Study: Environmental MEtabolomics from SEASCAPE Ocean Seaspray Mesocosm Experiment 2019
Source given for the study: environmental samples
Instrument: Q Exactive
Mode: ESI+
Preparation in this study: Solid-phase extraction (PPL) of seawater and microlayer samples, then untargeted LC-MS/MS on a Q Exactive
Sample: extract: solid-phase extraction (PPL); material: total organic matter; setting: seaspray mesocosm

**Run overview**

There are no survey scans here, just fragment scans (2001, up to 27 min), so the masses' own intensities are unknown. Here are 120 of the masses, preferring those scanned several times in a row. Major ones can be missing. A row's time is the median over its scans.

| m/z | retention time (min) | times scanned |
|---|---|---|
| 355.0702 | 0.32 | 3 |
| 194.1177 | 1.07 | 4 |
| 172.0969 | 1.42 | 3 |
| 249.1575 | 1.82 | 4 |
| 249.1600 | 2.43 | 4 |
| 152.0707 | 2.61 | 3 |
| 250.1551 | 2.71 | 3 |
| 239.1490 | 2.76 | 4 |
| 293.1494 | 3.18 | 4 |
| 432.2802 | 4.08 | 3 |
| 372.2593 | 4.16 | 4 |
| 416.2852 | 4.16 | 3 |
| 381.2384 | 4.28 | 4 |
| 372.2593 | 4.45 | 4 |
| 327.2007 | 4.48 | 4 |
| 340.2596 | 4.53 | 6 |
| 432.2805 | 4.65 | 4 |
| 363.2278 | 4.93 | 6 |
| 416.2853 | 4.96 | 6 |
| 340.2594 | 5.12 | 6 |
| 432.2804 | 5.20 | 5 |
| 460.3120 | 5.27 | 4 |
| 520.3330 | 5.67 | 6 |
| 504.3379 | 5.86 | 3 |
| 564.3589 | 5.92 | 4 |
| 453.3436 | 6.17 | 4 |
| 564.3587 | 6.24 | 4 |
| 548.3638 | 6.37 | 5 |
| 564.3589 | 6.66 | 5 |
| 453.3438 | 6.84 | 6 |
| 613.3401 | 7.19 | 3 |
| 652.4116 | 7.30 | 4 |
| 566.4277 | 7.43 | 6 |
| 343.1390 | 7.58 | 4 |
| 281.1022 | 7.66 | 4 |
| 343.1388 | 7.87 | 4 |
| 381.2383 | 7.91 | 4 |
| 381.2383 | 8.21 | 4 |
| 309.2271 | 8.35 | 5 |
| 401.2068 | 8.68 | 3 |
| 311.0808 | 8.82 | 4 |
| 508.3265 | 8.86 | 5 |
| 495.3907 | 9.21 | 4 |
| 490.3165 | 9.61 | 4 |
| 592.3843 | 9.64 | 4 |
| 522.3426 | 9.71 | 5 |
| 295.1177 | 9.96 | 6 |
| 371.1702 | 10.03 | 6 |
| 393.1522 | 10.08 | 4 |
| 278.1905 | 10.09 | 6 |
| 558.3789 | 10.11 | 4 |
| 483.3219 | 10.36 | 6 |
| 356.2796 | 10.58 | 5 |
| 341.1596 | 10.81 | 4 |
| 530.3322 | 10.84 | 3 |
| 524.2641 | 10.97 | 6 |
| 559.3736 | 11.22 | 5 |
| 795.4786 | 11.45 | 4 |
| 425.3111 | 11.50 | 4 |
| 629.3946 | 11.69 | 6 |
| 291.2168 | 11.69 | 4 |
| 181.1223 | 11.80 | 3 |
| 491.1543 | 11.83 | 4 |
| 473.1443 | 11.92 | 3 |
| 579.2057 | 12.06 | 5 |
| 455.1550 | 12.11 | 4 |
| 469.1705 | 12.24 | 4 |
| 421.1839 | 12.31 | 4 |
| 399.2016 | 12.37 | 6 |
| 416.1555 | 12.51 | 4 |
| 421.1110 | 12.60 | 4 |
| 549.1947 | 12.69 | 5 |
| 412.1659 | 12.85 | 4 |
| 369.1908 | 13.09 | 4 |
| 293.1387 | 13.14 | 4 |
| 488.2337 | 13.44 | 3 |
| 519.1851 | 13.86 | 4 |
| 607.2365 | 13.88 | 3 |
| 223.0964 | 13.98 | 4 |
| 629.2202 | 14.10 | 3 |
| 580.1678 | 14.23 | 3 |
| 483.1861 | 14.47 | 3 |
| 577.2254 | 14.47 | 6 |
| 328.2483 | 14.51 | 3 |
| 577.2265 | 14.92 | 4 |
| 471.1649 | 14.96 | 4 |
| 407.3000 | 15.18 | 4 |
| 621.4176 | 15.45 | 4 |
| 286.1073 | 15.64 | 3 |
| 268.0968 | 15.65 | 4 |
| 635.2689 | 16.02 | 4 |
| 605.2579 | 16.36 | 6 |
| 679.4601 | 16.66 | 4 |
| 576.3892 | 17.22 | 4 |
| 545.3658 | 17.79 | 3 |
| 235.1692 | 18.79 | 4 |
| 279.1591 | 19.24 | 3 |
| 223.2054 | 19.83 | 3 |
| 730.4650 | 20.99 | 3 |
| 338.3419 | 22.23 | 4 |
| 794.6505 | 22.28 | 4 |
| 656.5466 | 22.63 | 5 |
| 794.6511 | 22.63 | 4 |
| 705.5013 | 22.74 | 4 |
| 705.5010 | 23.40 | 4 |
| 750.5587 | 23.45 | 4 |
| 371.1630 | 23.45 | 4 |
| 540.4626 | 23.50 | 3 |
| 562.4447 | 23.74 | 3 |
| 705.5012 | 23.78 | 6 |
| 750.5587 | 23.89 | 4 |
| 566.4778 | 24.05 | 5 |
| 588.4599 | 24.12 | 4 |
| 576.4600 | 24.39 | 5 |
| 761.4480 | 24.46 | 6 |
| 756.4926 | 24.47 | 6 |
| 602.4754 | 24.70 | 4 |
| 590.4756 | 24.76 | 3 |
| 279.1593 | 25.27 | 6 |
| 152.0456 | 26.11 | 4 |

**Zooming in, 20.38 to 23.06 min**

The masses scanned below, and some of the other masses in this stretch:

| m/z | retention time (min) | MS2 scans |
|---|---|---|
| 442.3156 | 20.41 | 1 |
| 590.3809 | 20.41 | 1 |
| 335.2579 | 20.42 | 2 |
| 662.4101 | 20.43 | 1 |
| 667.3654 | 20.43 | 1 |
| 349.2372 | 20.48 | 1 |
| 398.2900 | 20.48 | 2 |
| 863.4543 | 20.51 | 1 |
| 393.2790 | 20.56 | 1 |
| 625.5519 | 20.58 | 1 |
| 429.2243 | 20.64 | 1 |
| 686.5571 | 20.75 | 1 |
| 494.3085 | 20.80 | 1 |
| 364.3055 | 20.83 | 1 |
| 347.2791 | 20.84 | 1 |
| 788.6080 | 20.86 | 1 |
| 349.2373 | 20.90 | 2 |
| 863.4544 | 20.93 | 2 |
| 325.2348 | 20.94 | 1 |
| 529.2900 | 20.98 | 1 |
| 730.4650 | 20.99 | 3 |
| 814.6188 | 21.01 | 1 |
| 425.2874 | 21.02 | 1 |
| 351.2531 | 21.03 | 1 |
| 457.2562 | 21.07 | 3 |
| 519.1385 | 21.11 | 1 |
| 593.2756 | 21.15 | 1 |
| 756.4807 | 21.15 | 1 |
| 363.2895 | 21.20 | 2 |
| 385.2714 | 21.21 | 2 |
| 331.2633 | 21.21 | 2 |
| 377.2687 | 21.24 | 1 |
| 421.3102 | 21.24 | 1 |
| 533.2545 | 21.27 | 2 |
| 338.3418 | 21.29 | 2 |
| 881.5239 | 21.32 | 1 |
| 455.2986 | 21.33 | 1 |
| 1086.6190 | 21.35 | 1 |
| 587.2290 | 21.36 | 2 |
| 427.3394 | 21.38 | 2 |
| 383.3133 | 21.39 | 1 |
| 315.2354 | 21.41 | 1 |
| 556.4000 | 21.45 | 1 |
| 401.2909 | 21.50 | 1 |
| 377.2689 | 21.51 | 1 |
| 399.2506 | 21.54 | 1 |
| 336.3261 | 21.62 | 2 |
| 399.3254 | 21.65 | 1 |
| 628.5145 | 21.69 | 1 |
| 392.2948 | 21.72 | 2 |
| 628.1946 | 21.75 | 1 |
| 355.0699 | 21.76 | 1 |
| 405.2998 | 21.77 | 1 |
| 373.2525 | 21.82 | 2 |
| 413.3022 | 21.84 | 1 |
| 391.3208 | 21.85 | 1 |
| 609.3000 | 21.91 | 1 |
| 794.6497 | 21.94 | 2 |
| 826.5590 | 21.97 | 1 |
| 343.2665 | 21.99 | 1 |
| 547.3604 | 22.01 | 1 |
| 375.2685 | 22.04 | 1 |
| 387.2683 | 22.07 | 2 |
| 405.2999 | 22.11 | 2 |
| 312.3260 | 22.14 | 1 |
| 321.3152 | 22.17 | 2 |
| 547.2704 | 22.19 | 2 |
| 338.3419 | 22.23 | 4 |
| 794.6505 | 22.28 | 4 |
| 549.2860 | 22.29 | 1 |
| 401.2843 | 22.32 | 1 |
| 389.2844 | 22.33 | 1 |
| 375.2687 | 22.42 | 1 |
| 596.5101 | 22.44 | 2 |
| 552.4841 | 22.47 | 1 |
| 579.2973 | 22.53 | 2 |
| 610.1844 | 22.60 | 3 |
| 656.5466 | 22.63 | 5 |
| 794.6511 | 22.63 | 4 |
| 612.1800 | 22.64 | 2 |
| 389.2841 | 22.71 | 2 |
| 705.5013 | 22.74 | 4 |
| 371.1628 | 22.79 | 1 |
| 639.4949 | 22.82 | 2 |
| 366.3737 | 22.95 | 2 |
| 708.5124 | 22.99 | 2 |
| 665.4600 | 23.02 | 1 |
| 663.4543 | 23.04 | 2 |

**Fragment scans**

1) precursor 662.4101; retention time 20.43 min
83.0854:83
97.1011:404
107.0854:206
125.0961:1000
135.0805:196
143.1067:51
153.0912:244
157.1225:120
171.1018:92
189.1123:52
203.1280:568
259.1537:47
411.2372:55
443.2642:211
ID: Likely formula C33H56O12 ([M+NH4]+, ion C33H60NO12+).
Peaks:
443.2642 = C23H39O8+
411.2372 = C22H35O7+
259.1537 = C13H23O5+
203.1280 = C10H19O4+
189.1123 = C9H17O4+
171.1018 = C9H15O3+
157.1225 = C9H17O2+
153.0912 = C9H13O2+
143.1067 = C8H15O2+
135.0805 = C9H11O+
125.0961 = C8H13O+
107.0854 = C8H11+
97.1011 = C7H13+
83.0854 = C6H11+
Structure candidates for C33H56O12 [M+NH4]+, most likely first:
COC(=O)CCCCCCCC(=O)OCC(COC(=O)CCCCCCCC(=O)OC)OC(=O)CCCCCCCC(=O)OC (in silico) 0.17
not listed 0.83

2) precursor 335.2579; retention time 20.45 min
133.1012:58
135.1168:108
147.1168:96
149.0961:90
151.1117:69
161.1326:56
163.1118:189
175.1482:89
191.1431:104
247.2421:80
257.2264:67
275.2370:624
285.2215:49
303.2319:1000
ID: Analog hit: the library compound | C=C1CCC2C(C)(C)CCCC2(C)C1CCC(=CC(=O)OC)COC(C)=O | [M+H]+ | delta -42.0106 | -C2H2O. 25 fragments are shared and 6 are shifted. Likely C21H34O3, observed as [M+H]+. The scaffold is a hypothesis.
Peaks:
303.2319 = C20H31O2+ (loss of CH4O)
285.2215 = C20H29O+
275.2370 = C19H31O+ (loss of C2H4O2)
257.2264 = C19H29+ (loss of C2H6O3)
175.1482 = C13H19+
161.1326 = C12H17+
151.1117 = C10H15O+
147.1168 = C11H15+
135.1168 = C10H15+
133.1012 = C10H13+

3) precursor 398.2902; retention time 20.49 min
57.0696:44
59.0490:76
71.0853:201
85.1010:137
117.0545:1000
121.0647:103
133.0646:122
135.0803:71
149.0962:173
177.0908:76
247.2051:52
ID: Composition C22H40NO5+; not identified further.
Peaks:
247.2051 = C17H27O+
177.0908 = C11H13O2+
149.0962 = C10H13O+
135.0803 = C9H11O+
133.0646 = C9H9O+
121.0647 = C8H9O+
117.0545 = C5H9O3+
85.1010 = C6H13+
71.0853 = C5H11+
59.0490 = C3H7O+
57.0696 = C4H9+

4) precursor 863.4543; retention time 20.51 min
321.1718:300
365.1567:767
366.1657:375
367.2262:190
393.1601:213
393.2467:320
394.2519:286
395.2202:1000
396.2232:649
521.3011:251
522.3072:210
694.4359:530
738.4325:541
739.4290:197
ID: Best ion formula, uncertain: C47H68NaO13+. Another ion of the same compound would help confirm this.

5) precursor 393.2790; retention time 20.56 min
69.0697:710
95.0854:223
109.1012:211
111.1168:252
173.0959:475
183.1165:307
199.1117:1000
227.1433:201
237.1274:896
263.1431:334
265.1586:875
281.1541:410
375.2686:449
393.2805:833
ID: Composition C27H37O2+; not identified further.
Peaks:
393.2805 = precursor
375.2686 = C27H35O+ (loss of H2O)
281.1541 = C19H21O2+
265.1586 = C19H21O+
263.1431 = C19H19O+
237.1274 = C17H17O+
227.1433 = C16H19O+
199.1117 = C14H15O+
183.1165 = C14H15+
173.0959 = C12H13O+
111.1168 = C8H15+
109.1012 = C8H13+
95.0854 = C7H11+
69.0697 = C5H9+

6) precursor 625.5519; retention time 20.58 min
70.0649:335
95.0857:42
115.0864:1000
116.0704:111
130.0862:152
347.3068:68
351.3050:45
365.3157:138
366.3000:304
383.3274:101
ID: Likely formula C37H72N2O5 ([M+H]+, ion C37H73N2O5+).
Peaks:
383.3274 = C22H43N2O3+
366.3000 = C22H40NO3+
365.3157 = C22H41N2O2+
130.0862 = C6H12NO2+
116.0704 = C5H10NO2+
115.0864 = C5H11N2O+
95.0857 = C7H11+
70.0649 = C4H8N+
Structure candidates for C37H72N2O5 [M+H]+, most likely first:
Ornithine-containing lipid, CC(C)CCCCCCCCCCCC(=O)OC(CCCCCCCCCCCC(C)C)CC(=O)NC(CCCN)C(=O)O 0.14
CCCCCCCCCCCCCCCC(=O)OC(CCCCCCCC)CCCCCCC(=O)NC(CCCN)C(=O)O 0.04
not listed 0.82

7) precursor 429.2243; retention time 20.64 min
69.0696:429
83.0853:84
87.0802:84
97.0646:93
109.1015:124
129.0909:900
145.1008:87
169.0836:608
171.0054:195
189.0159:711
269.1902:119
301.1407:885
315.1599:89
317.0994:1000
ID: Candidate ion formulas, none certain: C23H34NaO6+ 0.19. By mass alone: 145.1008 C11H13+, 129.0909 C7H13O2+, 109.1015 C8H13+, 97.0646 C6H9O+, 87.0802 C5H11O+, 83.0853 C6H11+, 69.0696 C5H9+.

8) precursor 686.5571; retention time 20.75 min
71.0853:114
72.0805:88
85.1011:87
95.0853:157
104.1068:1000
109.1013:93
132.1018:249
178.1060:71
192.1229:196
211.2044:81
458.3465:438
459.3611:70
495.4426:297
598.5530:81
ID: Likely formula C39H75NO8 ([M+H]+, ion C39H76NO8+). Class: Glycerolipids.
Peaks:
458.3465 = C25H48NO6+
192.1229 = C8H18NO4+
132.1018 = C6H14NO2+
109.1013 = C8H13+
104.1068 = C5H14NO+
95.0853 = C7H11+
85.1011 = C6H13+
72.0805 = C4H10N+
71.0853 = C5H11+

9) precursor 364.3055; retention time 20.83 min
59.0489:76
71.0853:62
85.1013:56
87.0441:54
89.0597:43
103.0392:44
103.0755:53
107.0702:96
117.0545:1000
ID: Likely formula C19H38O5 ([M+NH4]+, ion C19H42NO5+).
Peaks:
117.0545 = C5H9O3+
107.0702 = C4H11O3+
103.0755 = C5H11O2+
103.0392 = C4H7O3+
87.0441 = C4H7O2+
85.1013 = C6H13+
71.0853 = C5H11+
59.0489 = C3H7O+
Structure candidates for C19H38O5 [M+NH4]+, most likely first:
methyl 2-[2-(2-dodecoxyethoxy)ethoxy]acetate, CCCCCCCCCCCCOCCOCCOCC(=O)OC 0.48
3-[2-(2-dodecoxyethoxy)ethoxy]propanoic acid, CCCCCCCCCCCCOCCOCCOCCC(=O)O 0.07
not listed 0.45

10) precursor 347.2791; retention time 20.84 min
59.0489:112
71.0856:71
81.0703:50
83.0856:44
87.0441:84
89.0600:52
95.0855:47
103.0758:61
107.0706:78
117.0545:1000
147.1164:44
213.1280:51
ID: Appears at about the same time as scan 9, and together they fit one molecule, C19H38O5, as [M+NH4]+ there and [M+H]+ here. That would make the ion C19H39O5+.
Peaks:
147.1164 = C11H15+
117.0545 = C5H9O3+
107.0706 = C4H11O3+
103.0758 = C5H11O2+
95.0855 = C7H11+
87.0441 = C4H7O2+
83.0856 = C6H11+
81.0703 = C6H9+
71.0856 = C5H11+
59.0489 = C3H7O+
Structure candidates for C19H38O5 [M+H]+, most likely first:
methyl 2-[2-(2-dodecoxyethoxy)ethoxy]acetate, CCCCCCCCCCCCOCCOCCOCC(=O)OC 0.39
dodecyl 2-[2-(2-methoxyethoxy)ethoxy]acetate, CCCCCCCCCCCCOC(=O)COCCOCCOC 0.04
not listed 0.57

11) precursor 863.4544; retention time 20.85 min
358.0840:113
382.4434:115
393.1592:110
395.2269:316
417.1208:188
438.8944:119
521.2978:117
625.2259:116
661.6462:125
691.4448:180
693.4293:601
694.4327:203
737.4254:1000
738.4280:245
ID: Best ion formula, uncertain: C47H68NaO13+. Another ion of the same compound would help confirm this.

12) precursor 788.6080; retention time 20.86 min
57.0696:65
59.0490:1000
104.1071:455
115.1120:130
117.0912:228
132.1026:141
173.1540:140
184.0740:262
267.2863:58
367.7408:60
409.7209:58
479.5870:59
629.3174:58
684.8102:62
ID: Best ion formula, uncertain: C40H86NO13+. This scan alone may not settle the call.
Peaks:
173.1540 = C10H21O2+
117.0912 = C6H13O2+
115.1120 = C7H15O+
59.0490 = C3H7O+
57.0696 = C4H9+

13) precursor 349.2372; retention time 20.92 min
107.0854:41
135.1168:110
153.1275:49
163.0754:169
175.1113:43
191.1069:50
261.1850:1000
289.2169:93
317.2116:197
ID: Likely formula C21H32O4 ([M+H]+, ion C21H33O4+).
Peaks:
317.2116 = C20H29O3+ (loss of CH4O)
289.2169 = C19H29O2+ (loss of C2H4O2)
261.1850 = C17H25O2+ (loss of C4H8O2)
191.1069 = C12H15O2+
175.1113 = C12H15O+
163.0754 = C10H11O2+
153.1275 = C10H17O+
135.1168 = C10H15+
107.0854 = C8H11+

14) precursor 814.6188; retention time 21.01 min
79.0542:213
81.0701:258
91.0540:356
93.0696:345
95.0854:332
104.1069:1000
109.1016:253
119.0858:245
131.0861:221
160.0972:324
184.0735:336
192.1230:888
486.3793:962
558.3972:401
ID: By mass alone: 160.0972 C7H14NO3+, 119.0858 C9H11+, 109.1016 C8H13+, 104.1069 C5H14NO+, 95.0854 C7H11+, 93.0696 C7H9+, 91.0540 C7H7+, 81.0701 C6H9+, 79.0542 C6H7+.

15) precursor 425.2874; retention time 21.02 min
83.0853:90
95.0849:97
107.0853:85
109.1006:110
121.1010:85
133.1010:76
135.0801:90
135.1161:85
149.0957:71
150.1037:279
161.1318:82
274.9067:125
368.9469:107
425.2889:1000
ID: By mass alone: 149.0957 C10H13O+, 135.0801 C9H11O+, 133.1010 C10H13+, 121.1010 C9H13+, 109.1006 C8H13+, 107.0853 C8H11+, 83.0853 C6H11+.

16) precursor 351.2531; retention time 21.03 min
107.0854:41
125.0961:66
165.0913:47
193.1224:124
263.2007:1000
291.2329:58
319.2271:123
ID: Likely formula C21H34O4 ([M+H]+, ion C21H35O4+).
Peaks:
319.2271 = C20H31O3+ (loss of CH4O)
263.2007 = C17H27O2+ (loss of C4H8O2)
193.1224 = C12H17O2+
165.0913 = C10H13O2+
125.0961 = C8H13O+
107.0854 = C8H11+

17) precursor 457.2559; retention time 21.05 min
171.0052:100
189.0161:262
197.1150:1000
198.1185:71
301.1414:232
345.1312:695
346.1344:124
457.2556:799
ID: Likely formula C25H38O6 ([M+Na]+, ion C25H38NaO6+).
Peaks:
457.2556 = precursor
345.1312 = C17H22NaO6+
301.1414 = C16H22NaO4+
197.1150 = C9H18NaO3+
189.0161 = C8H6NaO4+

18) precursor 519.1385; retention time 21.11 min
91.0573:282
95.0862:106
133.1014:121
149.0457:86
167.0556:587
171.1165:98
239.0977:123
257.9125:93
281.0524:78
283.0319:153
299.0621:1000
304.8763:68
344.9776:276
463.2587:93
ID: Likely siloxane background ion.

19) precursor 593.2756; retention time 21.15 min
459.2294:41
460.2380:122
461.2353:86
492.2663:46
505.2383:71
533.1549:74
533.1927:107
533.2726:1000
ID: Best ion formula, uncertain: C35H37N4O5+. Another ion of the same compound would help confirm this.

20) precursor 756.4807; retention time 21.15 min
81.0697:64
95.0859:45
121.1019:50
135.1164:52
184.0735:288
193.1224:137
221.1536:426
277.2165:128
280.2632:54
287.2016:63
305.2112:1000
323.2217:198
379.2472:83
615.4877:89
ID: A weak lead: PS 34:4, C40H70NO10P, [M+H]+. This scan alone may not settle the call.
Peaks:
379.2472 = C22H35O5+
323.2217 = C19H31O4+
305.2112 = C19H29O3+
280.2632 = C18H34NO+
277.2165 = C18H29O2+
221.1536 = C14H21O2+
193.1224 = C12H17O2+
184.0735 = C5H15NO4P+
135.1164 = C10H15+
121.1019 = C9H13+
95.0859 = C7H11+
81.0697 = C6H9+

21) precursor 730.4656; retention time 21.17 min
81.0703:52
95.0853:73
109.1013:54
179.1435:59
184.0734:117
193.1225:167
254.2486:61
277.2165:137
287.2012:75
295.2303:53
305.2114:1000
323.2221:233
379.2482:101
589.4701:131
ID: Best ion formula, uncertain: C38H69NO10P+. This scan alone may not settle the call.
Peaks:
589.4701 = C36H63NO5+•
379.2482 = C22H35O5+
323.2221 = C19H31O4+
305.2114 = C19H29O3+
287.2012 = C19H27O2+
277.2165 = C18H29O2+
254.2486 = C16H32NO+
193.1225 = C12H17O2+
184.0734 = C5H15NO4P+
179.1435 = C12H19O+
109.1013 = C8H13+
95.0853 = C7H11+
81.0703 = C6H9+

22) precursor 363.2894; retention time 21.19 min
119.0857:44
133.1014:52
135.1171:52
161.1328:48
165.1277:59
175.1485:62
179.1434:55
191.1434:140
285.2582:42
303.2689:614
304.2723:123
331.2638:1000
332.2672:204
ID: Likely formula C23H38O3 ([M+H]+, ion C23H39O3+).
Peaks:
331.2638 = C22H35O2+ (loss of CH4O)
303.2689 = C21H35O+ (loss of C2H4O2)
285.2582 = C21H33+ (loss of C2H6O3)
191.1434 = C13H19O+
179.1434 = C12H19O+
175.1485 = C13H19+
165.1277 = C11H17O+
161.1328 = C12H17+
135.1171 = C10H15+
133.1014 = C10H13+
119.0857 = C9H11+

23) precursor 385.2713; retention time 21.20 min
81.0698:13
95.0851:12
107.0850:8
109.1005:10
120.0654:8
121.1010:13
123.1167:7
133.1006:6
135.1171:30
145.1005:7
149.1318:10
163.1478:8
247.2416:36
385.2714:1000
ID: Appears at about the same time as scan 22, and the two masses fit one molecule, C23H38O3, as [M+H]+ there and [M+Na]+ here. So this ion is probably C23H38NaO3+.
Peaks:
385.2714 = precursor
247.2416 = C18H31+
163.1478 = C12H19+
149.1318 = C11H17+
145.1005 = C11H13+
135.1171 = C10H15+
133.1006 = C10H13+
123.1167 = C9H15+
121.1010 = C9H13+
109.1005 = C8H13+
107.0850 = C8H11+
95.0851 = C7H11+
81.0698 = C6H9+

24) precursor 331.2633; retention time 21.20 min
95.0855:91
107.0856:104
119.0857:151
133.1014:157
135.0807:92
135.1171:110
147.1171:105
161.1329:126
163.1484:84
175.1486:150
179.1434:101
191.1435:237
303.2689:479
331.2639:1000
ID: Composition C22H35O2+; not identified further.
Peaks:
331.2639 = precursor
303.2689 = C21H35O+ (loss of CO)
191.1435 = C13H19O+
179.1434 = C12H19O+
175.1486 = C13H19+
163.1484 = C12H19+
161.1329 = C12H17+
147.1171 = C11H15+
135.1171 = C10H15+
135.0807 = C9H11O+
133.1014 = C10H13+
119.0857 = C9H11+
107.0856 = C8H11+
95.0855 = C7H11+

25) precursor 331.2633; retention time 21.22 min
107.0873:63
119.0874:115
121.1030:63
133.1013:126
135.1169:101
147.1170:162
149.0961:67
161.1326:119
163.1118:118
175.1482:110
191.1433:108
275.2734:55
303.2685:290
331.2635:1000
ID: Composition C22H35O2+; not identified further.
Peaks:
331.2635 = precursor
303.2685 = C21H35O+ (loss of CO)
275.2734 = C20H35+ (loss of C2O2)
191.1433 = C13H19O+
175.1482 = C13H19+
163.1118 = C11H15O+
161.1326 = C12H17+
149.0961 = C10H13O+
147.1170 = C11H15+
135.1169 = C10H15+
133.1013 = C10H13+

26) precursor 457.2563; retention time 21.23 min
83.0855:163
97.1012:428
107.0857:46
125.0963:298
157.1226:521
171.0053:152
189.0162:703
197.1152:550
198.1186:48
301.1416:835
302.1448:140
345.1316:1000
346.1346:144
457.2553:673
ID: Likely formula C25H38O6 ([M+Na]+, ion C25H38NaO6+). Class: Benzene and substituted derivatives.
Peaks:
457.2553 = precursor
345.1316 = C17H22NaO6+
301.1416 = C16H22NaO4+
197.1152 = C9H18NaO3+
189.0162 = C8H6NaO4+
157.1226 = C9H17O2+
125.0963 = C8H13O+
107.0857 = C8H11+
97.1012 = C7H13+
83.0855 = C6H11+

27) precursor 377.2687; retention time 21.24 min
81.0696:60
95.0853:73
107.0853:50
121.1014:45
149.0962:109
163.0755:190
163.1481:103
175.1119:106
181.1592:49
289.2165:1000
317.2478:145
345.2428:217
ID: Best ion formula, uncertain: C23H37O4+.
Peaks:
345.2428 = C22H33O3+ (loss of CH4O)
317.2478 = C21H33O2+ (loss of C2H4O2)
289.2165 = C19H29O2+ (loss of C4H8O2)
181.1592 = C12H21O+
175.1119 = C12H15O+
163.1481 = C12H19+
163.0755 = C10H11O2+
149.0962 = C10H13O+
121.1014 = C9H13+
107.0853 = C8H11+
95.0853 = C7H11+
81.0696 = C6H9+

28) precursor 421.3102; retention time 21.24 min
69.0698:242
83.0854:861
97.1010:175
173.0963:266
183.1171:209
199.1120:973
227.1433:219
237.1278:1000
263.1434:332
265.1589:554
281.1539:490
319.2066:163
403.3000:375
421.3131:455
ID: Composition C29H41O2+; not identified further.
Peaks:
421.3131 = precursor
403.3000 = C29H39O+ (loss of H2O)
281.1539 = C19H21O2+
265.1589 = C19H21O+
263.1434 = C19H19O+
237.1278 = C17H17O+
227.1433 = C16H19O+
199.1120 = C14H15O+
183.1171 = C14H15+
173.0963 = C12H13O+
97.1010 = C7H13+
83.0854 = C6H11+
69.0698 = C5H9+

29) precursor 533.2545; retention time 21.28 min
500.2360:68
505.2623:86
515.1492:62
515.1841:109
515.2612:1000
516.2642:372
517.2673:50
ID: Best ion formula, uncertain: C33H33N4O3+. This scan alone may not settle the call. Some main peaks are unassigned, so the spectrum may be mixed.

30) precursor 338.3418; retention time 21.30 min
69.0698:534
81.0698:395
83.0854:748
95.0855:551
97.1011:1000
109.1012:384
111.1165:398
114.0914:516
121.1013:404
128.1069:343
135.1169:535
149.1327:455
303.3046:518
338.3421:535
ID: Lipid FA 22:1 amide (C22H43NO, [M+H]+), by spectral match. Double-bond position and branching are not determined.
Peaks:
338.3421 = precursor
303.3046 = C22H39+ (loss of H2O + NH3)
149.1327 = C11H17+
135.1169 = C10H15+
128.1069 = C7H14NO+
121.1013 = C9H13+
114.0914 = C6H12NO+
111.1165 = C8H15+
109.1012 = C8H13+
97.1011 = C7H13+
95.0855 = C7H11+
83.0854 = C6H11+
81.0698 = C6H9+
69.0698 = C5H9+

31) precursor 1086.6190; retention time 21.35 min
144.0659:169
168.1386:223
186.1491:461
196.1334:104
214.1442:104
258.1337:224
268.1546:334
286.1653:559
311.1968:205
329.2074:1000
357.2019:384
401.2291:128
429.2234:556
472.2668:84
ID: Likely formula C51H84N6O18 ([M+NH4]+, ion C51H88N7O18+).
Peaks:
472.2668 = C23H34N7O4+
357.2019 = C17H29N2O6+
258.1337 = C12H20NO5+
214.1442 = C11H20NO3+
196.1334 = C11H18NO2+
186.1491 = C10H20NO2+
168.1386 = C10H18NO+
144.0659 = C6H10NO3+

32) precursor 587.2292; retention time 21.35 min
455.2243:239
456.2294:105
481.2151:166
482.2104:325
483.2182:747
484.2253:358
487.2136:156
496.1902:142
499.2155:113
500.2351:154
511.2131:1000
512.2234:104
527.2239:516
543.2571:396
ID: Best ion formula, uncertain: C35H31N4O5+.
Peaks:
511.2131 = C33H27N4O2+ (loss of C2H4O3)
499.2155 = C34H29NO3+•
496.1902 = C34H26NO3+ (loss of CH5N3O2)
487.2136 = C31H27N4O2+
484.2253 = C32H28N4O+•
483.2182 = C32H27N4O+
482.2104 = C34H28NO2+
481.2151 = C33H27N3O+•

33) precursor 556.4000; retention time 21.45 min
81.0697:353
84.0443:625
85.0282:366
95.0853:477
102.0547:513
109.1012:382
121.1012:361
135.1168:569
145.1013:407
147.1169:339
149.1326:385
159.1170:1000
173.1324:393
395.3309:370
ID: Composition C34H54NO5+; not identified further.
Peaks:
395.3309 = C28H43O+
173.1324 = C13H17+
159.1170 = C12H15+
149.1326 = C11H17+
147.1169 = C11H15+
145.1013 = C11H13+
135.1168 = C10H15+
121.1012 = C9H13+
109.1012 = C8H13+
102.0547 = C4H8NO2+
95.0853 = C7H11+
85.0282 = C4H5O2+
84.0443 = C4H6NO+
81.0697 = C6H9+

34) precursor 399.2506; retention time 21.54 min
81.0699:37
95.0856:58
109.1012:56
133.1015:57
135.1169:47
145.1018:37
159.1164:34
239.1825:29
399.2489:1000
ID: Best ion formula, uncertain: C23H36NaO4+.
Peaks:
399.2489 = precursor
159.1164 = C12H15+
145.1018 = C11H13+
135.1169 = C10H15+
133.1015 = C10H13+
109.1012 = C8H13+
95.0856 = C7H11+
81.0699 = C6H9+

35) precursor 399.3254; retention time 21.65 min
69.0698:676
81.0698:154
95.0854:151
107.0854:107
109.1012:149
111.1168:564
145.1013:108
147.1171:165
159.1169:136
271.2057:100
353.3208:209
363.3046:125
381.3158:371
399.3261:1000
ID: Composition C27H43O2+; not identified further.
Peaks:
399.3261 = precursor
381.3158 = C27H41O+ (loss of H2O)
363.3046 = C27H39+ (loss of 2 H2O)
353.3208 = C26H41+ (loss of CH2O2)
271.2057 = C19H27O+
159.1169 = C12H15+
147.1171 = C11H15+
145.1013 = C11H13+
111.1168 = C8H15+
109.1012 = C8H13+
107.0854 = C8H11+
95.0854 = C7H11+
81.0698 = C6H9+
69.0698 = C5H9+
Structure candidates for C27H46O4 [M+H-2H2O]+, most likely first:
CC(CCCC(C)(C)O)C1CCC2C3CC(=O)C4(O)CC(O)CCC4(C)C3CCC12C 0.06
CC(CCCC(C)(C)O)C1CCC2C3CC(=O)C4C(O)C(O)CCC4(C)C3CCC12C 0.05
not listed 0.89

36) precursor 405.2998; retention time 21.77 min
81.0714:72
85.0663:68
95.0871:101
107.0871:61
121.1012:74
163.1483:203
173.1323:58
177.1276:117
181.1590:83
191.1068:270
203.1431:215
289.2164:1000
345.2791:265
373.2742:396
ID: Likely formula C25H40O4 ([M+H]+, ion C25H41O4+).
Peaks:
373.2742 = C24H37O3+ (loss of CH4O)
345.2791 = C23H37O2+ (loss of C2H4O2)
289.2164 = C19H29O2+
203.1431 = C14H19O+
191.1068 = C12H15O2+
181.1590 = C12H21O+
177.1276 = C12H17O+
173.1323 = C13H17+
163.1483 = C12H19+
121.1012 = C9H13+

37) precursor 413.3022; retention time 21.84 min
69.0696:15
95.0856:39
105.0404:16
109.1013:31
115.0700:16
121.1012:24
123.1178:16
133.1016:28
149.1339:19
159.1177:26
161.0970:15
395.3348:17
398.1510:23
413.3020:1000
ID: Composition C25H42NaO3+; not identified further. Another ion of the same compound would help confirm this.
Peaks:
413.3020 = precursor
161.0970 = C11H13O+
159.1177 = C12H15+
133.1016 = C10H13+
123.1178 = C9H15+
121.1012 = C9H13+
109.1013 = C8H13+
95.0856 = C7H11+
69.0696 = C5H9+

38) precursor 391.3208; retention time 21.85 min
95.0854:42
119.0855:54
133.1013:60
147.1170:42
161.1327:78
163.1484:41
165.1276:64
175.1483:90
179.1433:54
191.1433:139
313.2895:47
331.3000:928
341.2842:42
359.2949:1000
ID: Composition C25H43O3+; not identified further.
Peaks:
359.2949 = C24H39O2+ (loss of CH4O)
341.2842 = C24H37O+
331.3000 = C23H39O+ (loss of C2H4O2)
313.2895 = C23H37+ (loss of C2H6O3)
191.1433 = C13H19O+
179.1433 = C12H19O+
175.1483 = C13H19+
165.1276 = C11H17O+
163.1484 = C12H19+
161.1327 = C12H17+
147.1170 = C11H15+
133.1013 = C10H13+
119.0855 = C9H11+
95.0854 = C7H11+

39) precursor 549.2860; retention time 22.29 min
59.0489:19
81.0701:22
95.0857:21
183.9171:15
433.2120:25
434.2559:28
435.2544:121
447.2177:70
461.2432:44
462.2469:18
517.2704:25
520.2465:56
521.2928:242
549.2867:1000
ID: Best ion formula, uncertain: C34H37N4O3+.

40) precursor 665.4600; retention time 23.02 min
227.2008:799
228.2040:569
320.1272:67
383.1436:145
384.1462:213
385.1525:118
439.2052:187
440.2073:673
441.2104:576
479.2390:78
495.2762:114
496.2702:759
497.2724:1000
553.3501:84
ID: Composition C42H64O4P+; not identified further. What was isolated is the M+2 isotope of that ion.

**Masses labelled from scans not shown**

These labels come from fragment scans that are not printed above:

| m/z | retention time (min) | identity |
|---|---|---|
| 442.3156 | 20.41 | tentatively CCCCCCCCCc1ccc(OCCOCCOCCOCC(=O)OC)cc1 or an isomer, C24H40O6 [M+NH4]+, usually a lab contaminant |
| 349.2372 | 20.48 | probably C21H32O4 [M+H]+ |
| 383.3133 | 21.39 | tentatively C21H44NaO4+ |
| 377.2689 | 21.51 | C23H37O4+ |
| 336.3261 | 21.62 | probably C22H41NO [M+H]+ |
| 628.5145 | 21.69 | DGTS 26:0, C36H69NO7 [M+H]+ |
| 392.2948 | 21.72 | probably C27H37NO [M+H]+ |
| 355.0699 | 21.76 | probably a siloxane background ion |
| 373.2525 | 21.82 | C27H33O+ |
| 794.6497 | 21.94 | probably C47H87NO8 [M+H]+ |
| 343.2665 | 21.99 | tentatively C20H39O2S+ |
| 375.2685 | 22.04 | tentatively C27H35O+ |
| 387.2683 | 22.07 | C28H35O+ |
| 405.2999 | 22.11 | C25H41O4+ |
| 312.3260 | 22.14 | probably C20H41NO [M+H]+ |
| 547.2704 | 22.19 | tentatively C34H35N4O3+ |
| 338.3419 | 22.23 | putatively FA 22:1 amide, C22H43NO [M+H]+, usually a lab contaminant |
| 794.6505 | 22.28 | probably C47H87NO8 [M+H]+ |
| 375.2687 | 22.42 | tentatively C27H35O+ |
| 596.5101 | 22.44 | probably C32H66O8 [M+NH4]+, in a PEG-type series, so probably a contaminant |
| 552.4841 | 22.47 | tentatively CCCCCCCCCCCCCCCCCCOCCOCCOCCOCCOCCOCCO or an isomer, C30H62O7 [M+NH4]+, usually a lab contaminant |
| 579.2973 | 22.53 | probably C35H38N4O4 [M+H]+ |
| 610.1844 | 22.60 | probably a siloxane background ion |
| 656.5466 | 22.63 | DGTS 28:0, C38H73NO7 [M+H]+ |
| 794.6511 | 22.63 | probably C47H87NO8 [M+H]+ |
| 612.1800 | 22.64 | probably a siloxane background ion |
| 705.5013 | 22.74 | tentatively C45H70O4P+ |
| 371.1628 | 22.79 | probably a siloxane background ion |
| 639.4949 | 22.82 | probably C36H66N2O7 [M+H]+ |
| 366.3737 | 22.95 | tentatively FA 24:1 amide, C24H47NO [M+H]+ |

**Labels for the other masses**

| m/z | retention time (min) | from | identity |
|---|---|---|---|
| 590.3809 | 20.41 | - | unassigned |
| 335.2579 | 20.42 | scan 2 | probably C21H34O3 [M+H]+ |
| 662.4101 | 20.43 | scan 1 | probably C33H56O12 [M+NH4]+ |
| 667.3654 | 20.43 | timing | probably [M+Na]+ of the molecule that gives 662.4101 (C33H56O12) |
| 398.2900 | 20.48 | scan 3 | C22H40NO5+ |
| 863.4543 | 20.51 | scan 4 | tentatively C47H68NaO13+ |
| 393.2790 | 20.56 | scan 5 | C27H37O2+ |
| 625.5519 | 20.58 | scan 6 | probably C37H72N2O5 [M+H]+ |
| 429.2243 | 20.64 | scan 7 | unassigned |
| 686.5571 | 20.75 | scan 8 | probably C39H75NO8 [M+H]+ |
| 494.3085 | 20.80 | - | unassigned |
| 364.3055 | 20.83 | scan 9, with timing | probably [M+NH4]+ of the molecule that gives 347.2791 (C19H38O5) |
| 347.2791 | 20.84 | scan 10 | probably C19H38O5 [M+H]+ |
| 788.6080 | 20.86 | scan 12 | tentatively C40H86NO13+ |
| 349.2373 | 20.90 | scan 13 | probably C21H32O4 [M+H]+ |
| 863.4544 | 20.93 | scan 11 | tentatively C47H68NaO13+ |
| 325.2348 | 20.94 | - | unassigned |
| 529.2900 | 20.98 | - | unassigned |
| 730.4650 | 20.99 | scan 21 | tentatively C38H69NO10P+ |
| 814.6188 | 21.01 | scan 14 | unassigned |
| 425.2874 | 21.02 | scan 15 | unassigned |
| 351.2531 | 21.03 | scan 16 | probably C21H34O4 [M+H]+ |
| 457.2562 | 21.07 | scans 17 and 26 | probably C25H38O6 [M+Na]+ |
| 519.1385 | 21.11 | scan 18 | probably a siloxane background ion |
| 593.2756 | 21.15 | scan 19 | tentatively C35H37N4O5+ |
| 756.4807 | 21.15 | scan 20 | tentatively PS 34:4, C40H70NO10P [M+H]+ |
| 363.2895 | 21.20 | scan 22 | probably C23H38O3 [M+H]+ |
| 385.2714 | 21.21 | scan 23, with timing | probably [M+Na]+ of the molecule that gives 363.2895 (C23H38O3) |
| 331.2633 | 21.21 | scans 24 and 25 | C22H35O2+ |
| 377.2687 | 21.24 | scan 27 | tentatively C23H37O4+ |
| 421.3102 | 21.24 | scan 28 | C29H41O2+ |
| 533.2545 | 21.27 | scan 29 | tentatively C33H33N4O3+ (the spectrum may be mixed) |
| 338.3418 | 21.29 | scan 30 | putatively FA 22:1 amide, C22H43NO [M+H]+, usually a lab contaminant |
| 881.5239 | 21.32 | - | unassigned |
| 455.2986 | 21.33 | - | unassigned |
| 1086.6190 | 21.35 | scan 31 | probably C51H84N6O18 [M+NH4]+ |
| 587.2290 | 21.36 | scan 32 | tentatively C35H31N4O5+ |
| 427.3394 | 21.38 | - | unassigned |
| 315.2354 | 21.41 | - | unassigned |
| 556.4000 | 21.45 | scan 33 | C34H54NO5+ |
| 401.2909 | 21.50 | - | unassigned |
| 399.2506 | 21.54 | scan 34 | tentatively C23H36NaO4+ |
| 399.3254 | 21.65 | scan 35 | C27H43O2+ |
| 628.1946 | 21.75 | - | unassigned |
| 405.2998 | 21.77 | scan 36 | probably C25H40O4 [M+H]+ |
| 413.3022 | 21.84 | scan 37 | probably C25H42NaO3+ |
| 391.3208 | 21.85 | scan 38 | C25H43O3+ |
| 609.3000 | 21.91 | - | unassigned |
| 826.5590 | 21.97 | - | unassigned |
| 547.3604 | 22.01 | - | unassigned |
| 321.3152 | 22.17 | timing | probably [M+H-NH3]+ of the molecule that gives 338.3419 (putatively FA 22:1 amide), usually a lab contaminant |
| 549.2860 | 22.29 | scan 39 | tentatively C34H37N4O3+ |
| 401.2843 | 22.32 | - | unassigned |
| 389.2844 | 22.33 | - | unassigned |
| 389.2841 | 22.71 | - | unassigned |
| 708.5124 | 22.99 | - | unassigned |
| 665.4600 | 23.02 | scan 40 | perhaps an isotope peak of C42H64O4P+ |
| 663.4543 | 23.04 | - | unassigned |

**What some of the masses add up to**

- At 20.43 min, 2 masses probably come from one molecule, C33H56O12: 662.4101 [M+NH4]+ and 667.3654 [M+Na]+.
- At 20.84 min, 2 masses probably come from one molecule, C19H38O5: 347.2791 [M+H]+ and 364.3055 [M+NH4]+.
- At 21.20 min, 2 masses probably come from one molecule, C23H38O3: 363.2895 [M+H]+ and 385.2714 [M+Na]+.
- At 22.23 min, 2 masses probably come from one molecule, putatively FA 22:1 amide (C22H43NO), usually a lab contaminant: 338.3419 [M+H]+ and 321.3152 [M+H-NH3]+.